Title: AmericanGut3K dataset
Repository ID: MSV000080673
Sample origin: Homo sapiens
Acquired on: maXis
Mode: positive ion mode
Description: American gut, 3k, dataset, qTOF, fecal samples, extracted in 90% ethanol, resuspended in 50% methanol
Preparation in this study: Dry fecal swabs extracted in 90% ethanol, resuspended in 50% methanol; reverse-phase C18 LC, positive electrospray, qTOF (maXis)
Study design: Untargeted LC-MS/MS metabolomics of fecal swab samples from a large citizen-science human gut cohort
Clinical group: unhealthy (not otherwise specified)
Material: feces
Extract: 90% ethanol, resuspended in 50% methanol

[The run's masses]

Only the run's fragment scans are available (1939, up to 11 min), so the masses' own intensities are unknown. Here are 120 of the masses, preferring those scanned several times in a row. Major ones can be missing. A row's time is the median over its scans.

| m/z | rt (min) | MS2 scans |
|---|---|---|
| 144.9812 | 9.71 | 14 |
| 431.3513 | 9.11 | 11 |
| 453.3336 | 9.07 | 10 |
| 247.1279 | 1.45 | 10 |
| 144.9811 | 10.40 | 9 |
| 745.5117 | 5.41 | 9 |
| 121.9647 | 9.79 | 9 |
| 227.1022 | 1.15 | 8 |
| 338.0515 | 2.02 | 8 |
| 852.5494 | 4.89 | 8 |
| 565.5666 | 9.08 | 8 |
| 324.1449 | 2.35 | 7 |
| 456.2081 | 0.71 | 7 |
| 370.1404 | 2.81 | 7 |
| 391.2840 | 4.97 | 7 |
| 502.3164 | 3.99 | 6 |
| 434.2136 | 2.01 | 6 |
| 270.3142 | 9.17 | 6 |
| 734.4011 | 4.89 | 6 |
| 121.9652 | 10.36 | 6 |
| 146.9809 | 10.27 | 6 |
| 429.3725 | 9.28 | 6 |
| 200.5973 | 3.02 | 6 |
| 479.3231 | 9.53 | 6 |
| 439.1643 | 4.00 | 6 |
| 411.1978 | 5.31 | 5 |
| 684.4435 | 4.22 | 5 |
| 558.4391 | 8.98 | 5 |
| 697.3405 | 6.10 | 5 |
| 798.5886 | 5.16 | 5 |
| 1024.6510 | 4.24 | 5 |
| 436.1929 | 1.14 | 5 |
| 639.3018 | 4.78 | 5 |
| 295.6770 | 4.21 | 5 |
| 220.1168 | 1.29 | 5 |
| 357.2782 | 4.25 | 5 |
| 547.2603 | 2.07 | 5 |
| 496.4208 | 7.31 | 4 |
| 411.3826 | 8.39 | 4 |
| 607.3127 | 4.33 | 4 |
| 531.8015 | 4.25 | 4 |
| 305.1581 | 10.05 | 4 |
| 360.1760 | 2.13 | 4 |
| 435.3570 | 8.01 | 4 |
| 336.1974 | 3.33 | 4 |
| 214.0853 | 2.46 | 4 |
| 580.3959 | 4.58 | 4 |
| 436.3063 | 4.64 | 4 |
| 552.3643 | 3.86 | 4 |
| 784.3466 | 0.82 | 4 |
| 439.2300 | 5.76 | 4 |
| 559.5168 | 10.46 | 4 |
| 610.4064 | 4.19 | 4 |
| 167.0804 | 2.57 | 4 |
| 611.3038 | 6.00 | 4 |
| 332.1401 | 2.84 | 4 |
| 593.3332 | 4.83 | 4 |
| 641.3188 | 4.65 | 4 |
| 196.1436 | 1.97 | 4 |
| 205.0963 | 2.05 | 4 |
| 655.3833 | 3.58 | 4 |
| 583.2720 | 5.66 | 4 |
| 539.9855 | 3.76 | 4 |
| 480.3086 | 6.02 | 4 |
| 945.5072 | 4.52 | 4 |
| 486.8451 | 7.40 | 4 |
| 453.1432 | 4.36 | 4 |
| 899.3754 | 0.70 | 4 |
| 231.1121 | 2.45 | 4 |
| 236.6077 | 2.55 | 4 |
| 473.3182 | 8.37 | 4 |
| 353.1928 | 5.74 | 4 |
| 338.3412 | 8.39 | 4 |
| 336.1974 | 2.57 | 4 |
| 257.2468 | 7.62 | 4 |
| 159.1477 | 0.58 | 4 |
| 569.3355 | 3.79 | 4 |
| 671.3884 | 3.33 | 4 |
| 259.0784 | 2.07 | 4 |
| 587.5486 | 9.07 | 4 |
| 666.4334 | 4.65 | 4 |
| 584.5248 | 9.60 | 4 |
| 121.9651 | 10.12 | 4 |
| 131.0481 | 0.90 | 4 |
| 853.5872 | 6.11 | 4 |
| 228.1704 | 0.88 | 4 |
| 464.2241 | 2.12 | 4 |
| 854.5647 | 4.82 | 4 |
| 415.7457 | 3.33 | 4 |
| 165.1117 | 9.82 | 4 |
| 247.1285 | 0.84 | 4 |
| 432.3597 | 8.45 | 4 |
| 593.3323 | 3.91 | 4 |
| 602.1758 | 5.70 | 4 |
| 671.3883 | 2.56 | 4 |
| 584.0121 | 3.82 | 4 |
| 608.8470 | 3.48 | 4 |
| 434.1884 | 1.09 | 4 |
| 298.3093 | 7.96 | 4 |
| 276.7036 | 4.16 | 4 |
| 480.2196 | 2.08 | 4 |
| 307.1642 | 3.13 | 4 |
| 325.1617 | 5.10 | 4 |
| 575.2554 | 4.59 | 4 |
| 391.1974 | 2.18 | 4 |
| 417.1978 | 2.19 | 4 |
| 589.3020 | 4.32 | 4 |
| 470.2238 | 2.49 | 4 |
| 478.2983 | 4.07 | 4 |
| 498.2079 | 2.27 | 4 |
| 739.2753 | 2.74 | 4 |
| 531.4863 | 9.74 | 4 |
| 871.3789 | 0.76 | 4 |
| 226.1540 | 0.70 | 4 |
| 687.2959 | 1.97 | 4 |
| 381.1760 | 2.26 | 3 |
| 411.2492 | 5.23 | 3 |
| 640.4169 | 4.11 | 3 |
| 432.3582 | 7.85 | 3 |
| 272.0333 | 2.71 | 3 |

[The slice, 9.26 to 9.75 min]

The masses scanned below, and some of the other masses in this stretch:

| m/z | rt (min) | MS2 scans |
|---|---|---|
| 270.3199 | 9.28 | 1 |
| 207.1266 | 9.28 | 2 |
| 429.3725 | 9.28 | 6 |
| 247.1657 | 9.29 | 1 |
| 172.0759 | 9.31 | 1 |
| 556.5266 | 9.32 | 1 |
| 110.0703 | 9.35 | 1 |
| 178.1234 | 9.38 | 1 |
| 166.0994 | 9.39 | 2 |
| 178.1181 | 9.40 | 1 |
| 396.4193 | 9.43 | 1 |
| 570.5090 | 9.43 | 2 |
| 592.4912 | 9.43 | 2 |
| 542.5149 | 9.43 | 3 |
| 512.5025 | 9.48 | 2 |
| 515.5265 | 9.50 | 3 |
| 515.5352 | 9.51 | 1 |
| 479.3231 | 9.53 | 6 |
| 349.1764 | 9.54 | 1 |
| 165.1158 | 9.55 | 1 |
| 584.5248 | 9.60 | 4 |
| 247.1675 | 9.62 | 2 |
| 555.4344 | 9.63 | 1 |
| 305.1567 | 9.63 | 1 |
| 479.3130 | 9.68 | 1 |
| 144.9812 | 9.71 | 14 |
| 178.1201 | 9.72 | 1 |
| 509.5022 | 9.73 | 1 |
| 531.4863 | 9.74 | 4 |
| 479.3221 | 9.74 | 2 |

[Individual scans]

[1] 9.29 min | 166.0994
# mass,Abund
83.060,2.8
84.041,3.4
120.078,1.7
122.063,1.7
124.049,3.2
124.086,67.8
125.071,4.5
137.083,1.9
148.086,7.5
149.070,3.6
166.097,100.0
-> C8H12N3O+; most likely C8H11N3O as [M+H]+. No structure assigned. Estimated probability 0.81.
Fragment ions:
  m/z 83.060 C4H7N2+ (C4H5NO lost)
  m/z 124.049 C5H6N3O+ (C3H6 lost)
  m/z 124.086 C6H10N3+ (C2H2O lost)
  m/z 125.071 C6H9N2O+ (C2H3N lost)
  m/z 148.086 C8H10N3+ (H2O lost)
  m/z 149.070 C8H9N2O+ (NH3 lost)
  m/z 166.097 precursor
Possible structures for C8H11N3O [M+H]+ (probability):
  CC(=O)Nc1ccc(C)c(N)n1 (in silico): 0.08
  N-(2,4-diaminophenyl)acetamide, CC(=O)Nc1ccc(N)cc1N: 0.08
  CC(=O)Nc1nc(N)ccc1C (in silico): 0.04
  CC(=O)Nc1cc(C)cc(N)n1 (in silico): 0.04
  none of these: 0.76

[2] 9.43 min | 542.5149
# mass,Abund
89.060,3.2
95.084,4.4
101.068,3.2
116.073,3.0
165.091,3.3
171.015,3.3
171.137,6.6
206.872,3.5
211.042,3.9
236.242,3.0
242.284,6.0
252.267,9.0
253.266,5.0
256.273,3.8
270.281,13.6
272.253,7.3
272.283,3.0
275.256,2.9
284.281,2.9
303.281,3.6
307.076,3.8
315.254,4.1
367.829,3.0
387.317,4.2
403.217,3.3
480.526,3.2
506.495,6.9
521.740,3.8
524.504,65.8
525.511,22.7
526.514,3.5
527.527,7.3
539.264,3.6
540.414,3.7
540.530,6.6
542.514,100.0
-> Best ion formula, uncertain: C33H68NO4+. Estimated probability 0.61.
Fragment ions:
  m/z 95.084 C7H11+
  m/z 165.091 C10H13O2+
  m/z 171.137 C10H19O2+
  m/z 242.284 C16H36N+
  m/z 252.267 C17H34N+
  m/z 275.256 C16H35O3+
  m/z 315.254 C18H35O4+
  m/z 506.495 C33H64NO2+ (2 H2O lost)
  m/z 524.504 C33H66NO3+ (H2O lost)
  m/z 542.514 precursor

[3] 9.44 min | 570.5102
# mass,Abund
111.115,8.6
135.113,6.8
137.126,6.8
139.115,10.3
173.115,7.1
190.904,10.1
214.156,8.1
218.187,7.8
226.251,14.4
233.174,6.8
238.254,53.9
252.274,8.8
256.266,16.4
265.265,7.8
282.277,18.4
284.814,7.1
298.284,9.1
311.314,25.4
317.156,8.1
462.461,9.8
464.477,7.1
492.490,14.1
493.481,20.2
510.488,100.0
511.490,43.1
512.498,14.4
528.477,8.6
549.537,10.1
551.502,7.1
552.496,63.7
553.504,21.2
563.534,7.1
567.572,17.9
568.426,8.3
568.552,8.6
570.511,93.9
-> Best ion formula, uncertain: C34H68NO5+. Estimated probability 0.53.
Fragment ions:
  m/z 111.115 C8H15+
  m/z 173.115 C9H17O3+
  m/z 226.251 C15H32N+
  m/z 233.174 C12H25O4+
  m/z 282.277 C18H36NO+
  m/z 462.461 C31H60NO+ (C3H8O4 lost)
  m/z 464.477 C31H62NO+ (C3H6O4 lost)
  m/z 510.488 C32H64NO3+ (C2H4O2 lost)
  m/z 512.498 C32H66NO3+ (C2H2O2 lost)
  m/z 552.496 C34H66NO4+ (H2O lost)
  m/z 570.511 precursor

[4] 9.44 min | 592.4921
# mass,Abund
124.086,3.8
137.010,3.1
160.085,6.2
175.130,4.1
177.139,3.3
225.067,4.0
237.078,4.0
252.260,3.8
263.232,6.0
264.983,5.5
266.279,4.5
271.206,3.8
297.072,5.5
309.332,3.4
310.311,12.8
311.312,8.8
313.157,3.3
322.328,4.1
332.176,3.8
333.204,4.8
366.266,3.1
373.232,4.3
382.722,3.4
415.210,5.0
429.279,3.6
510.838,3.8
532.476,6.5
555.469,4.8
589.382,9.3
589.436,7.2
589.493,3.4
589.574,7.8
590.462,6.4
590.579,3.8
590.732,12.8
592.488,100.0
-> Best ion formula, uncertain: C34H67NNaO5+. This ion alone may not settle the call.

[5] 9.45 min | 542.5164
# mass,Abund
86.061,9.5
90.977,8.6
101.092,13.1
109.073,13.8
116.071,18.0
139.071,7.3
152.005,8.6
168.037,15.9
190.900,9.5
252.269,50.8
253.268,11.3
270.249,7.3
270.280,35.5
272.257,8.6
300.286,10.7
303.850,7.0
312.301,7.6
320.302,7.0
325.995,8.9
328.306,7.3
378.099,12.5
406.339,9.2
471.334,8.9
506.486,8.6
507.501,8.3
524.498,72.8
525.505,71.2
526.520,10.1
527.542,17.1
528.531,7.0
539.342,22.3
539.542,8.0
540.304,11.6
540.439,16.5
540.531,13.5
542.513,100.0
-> Tentatively the lipid Cer 33:0;O3 (C33H67NO4, [M+H]+).

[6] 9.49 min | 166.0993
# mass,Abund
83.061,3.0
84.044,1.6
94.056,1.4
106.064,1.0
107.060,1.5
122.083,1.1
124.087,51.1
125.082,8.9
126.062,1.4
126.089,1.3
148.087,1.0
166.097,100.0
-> C8H12N3O+; most likely C8H11N3O as [M+H]+. No structure assigned. Estimated probability 0.83.
Fragment ions:
  m/z 83.061 C4H7N2+ (C4H5NO lost)
  m/z 124.087 C6H10N3+ (C2H2O lost)
  m/z 166.097 precursor
Possible structures for C8H11N3O [M+H]+ (probability):
  CC(=O)Nc1ccc(C)c(N)n1 (in silico): 0.08
  N-(2,4-diaminophenyl)acetamide, CC(=O)Nc1ccc(N)cc1N: 0.08
  CC(=O)Nc1nc(N)ccc1C (in silico): 0.04
  CC(=O)Nc1cc(C)cc(N)n1 (in silico): 0.04
  none of these: 0.76

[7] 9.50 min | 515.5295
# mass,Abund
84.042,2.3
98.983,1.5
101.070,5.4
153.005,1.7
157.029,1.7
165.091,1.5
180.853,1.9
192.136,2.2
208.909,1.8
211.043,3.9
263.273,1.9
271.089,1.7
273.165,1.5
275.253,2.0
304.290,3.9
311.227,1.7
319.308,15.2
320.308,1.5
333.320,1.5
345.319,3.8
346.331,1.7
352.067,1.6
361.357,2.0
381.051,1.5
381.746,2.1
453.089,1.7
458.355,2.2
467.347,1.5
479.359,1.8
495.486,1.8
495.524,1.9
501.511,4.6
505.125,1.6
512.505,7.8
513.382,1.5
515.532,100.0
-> Precursor loses HF to 495.524. By mass alone: 101.070 C4H9N2O+.

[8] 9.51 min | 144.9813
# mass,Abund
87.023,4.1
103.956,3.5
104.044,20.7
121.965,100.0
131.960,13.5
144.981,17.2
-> Best ion formula, uncertain: C5H2N2NaS+. A better scan would help confirm this. Much of the strong signal is not assigned to this ion.

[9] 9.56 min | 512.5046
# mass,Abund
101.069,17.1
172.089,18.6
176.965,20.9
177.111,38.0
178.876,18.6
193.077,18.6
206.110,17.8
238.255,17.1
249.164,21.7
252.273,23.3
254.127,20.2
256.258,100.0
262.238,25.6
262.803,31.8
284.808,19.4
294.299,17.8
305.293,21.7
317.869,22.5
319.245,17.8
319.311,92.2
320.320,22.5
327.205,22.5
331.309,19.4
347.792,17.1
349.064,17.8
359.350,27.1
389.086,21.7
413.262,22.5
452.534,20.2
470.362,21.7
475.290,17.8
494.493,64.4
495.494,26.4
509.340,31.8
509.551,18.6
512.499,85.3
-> Ion formula C32H66NO3+; adduct and structure open. A better scan would help confirm this. Much of the strong signal is not assigned to this ion.

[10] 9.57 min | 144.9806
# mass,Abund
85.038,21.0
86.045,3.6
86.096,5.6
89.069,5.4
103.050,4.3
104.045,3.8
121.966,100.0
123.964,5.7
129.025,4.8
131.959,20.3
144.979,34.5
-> Ion formula C2H7ClO3P+; adduct and structure open. A better scan would help confirm this. Much of the strong signal is not assigned to this ion.

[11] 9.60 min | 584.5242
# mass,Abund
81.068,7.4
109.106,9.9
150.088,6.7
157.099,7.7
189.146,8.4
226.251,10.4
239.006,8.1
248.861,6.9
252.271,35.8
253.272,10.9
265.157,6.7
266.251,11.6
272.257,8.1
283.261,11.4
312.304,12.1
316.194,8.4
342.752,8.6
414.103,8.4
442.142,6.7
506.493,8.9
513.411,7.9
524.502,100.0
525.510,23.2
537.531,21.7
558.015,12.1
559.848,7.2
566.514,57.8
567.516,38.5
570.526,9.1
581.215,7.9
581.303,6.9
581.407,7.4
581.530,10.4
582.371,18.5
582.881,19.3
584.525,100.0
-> Best ion formula, uncertain: C35H70NO5+. Estimated probability 0.80.
Fragment ions:
  m/z 157.099 C12H13+
  m/z 189.146 C10H21O3+
  m/z 226.251 C15H32N+
  m/z 272.257 C16H34NO2+
  m/z 283.261 C18H35O2+
  m/z 506.493 C33H64NO2+ (C2H6O3 lost)
  m/z 524.502 C33H66NO3+ (C2H4O2 lost)
  m/z 566.514 C35H68NO4+ (H2O lost)
  m/z 584.525 precursor

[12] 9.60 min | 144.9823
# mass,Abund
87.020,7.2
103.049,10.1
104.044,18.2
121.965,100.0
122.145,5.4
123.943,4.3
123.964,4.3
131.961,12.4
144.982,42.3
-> Best ion formula, uncertain: C5H2N2NaS+. A better scan would help confirm this. Much of the strong signal is not assigned to this ion.

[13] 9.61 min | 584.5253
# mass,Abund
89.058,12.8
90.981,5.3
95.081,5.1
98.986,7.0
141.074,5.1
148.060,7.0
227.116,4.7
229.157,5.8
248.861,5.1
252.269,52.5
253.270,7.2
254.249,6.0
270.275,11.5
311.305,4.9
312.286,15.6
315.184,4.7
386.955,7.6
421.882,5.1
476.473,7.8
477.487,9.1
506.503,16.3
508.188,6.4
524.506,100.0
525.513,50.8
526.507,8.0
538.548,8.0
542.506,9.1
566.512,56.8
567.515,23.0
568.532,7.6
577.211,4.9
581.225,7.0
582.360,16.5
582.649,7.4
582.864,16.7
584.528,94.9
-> Precursor loses H2O to 566.512, C2H4O2 to 524.506. By mass alone: 89.058 C4H9O2+.

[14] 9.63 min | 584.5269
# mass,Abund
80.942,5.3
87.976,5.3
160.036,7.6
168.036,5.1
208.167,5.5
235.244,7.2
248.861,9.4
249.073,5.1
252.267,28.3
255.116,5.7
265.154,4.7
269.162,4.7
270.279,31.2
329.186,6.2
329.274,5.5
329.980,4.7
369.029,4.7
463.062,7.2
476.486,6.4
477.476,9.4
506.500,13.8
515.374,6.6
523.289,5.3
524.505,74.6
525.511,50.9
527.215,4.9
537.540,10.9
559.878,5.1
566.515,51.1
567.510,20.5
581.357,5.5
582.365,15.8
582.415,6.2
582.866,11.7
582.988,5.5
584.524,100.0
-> C35H70NO5+; most likely C35H69NO5 as [M+H]+. No structure assigned. A better scan would help confirm this. Estimated probability 0.89.
Fragment ions:
  m/z 208.167 C13H22NO+
  m/z 252.267 C17H34N+
  m/z 270.279 C17H36NO+
  m/z 524.505 C33H66NO3+ (C2H4O2 lost)
  m/z 566.515 C35H68NO4+ (H2O lost)
  m/z 584.524 precursor

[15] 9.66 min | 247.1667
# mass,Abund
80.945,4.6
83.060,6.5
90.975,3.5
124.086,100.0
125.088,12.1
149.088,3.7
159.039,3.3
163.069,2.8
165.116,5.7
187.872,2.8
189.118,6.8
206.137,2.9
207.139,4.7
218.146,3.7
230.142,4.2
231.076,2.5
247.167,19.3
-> Ion formula C12H19N6+; adduct and structure open. A better scan would help confirm this. Estimated probability 0.97.
Fragment ions:
  m/z 83.060 C4H7N2+ (C8H12N4 lost)
  m/z 124.086 C6H10N3+ (C6H9N3 lost)
  m/z 247.167 precursor

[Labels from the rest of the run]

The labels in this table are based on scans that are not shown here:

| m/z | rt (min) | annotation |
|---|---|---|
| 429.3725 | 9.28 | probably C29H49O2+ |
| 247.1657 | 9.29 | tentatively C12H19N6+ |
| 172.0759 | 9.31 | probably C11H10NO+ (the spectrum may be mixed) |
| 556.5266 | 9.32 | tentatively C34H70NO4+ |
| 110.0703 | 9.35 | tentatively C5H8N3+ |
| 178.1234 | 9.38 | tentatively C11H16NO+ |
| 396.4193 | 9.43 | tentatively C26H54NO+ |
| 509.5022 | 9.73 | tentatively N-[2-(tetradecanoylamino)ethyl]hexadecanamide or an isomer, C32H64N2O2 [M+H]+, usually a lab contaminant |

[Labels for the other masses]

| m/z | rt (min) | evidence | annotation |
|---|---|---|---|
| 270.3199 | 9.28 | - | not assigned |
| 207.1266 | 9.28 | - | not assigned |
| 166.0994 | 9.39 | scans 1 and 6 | probably C8H11N3O [M+H]+ |
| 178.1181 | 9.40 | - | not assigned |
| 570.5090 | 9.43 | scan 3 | tentatively C34H68NO5+ |
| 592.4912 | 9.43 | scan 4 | tentatively C34H67NNaO5+ |
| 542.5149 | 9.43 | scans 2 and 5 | tentatively Cer 33:0;O3, C33H67NO4 [M+H]+ |
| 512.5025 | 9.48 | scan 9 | probably C32H66NO3+ (the spectrum may be mixed) |
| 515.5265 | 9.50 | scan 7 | not assigned |
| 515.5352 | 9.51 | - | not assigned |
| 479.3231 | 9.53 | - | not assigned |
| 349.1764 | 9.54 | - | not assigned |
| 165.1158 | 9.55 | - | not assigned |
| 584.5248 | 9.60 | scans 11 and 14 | probably C35H69NO5 [M+H]+ |
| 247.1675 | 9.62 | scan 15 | probably C12H19N6+ |
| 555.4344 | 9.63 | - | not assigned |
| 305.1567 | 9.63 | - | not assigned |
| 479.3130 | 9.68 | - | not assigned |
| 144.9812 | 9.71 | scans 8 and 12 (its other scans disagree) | tentatively C5H2N2NaS+ (the spectrum may be mixed) |
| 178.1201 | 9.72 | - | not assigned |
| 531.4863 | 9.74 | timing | probably [M+Na]+ of the molecule that gives 509.5022 (C32H64N2O2), usually a lab contaminant |
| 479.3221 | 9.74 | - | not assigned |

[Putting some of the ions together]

- At 9.73 min, 2 masses probably come from one molecule, tentatively N-[2-(tetradecanoylamino)ethyl]hexadecanamide or an isomer (C32H64N2O2), usually a lab contaminant: 509.5022 [M+H]+ and 531.4863 [M+Na]+.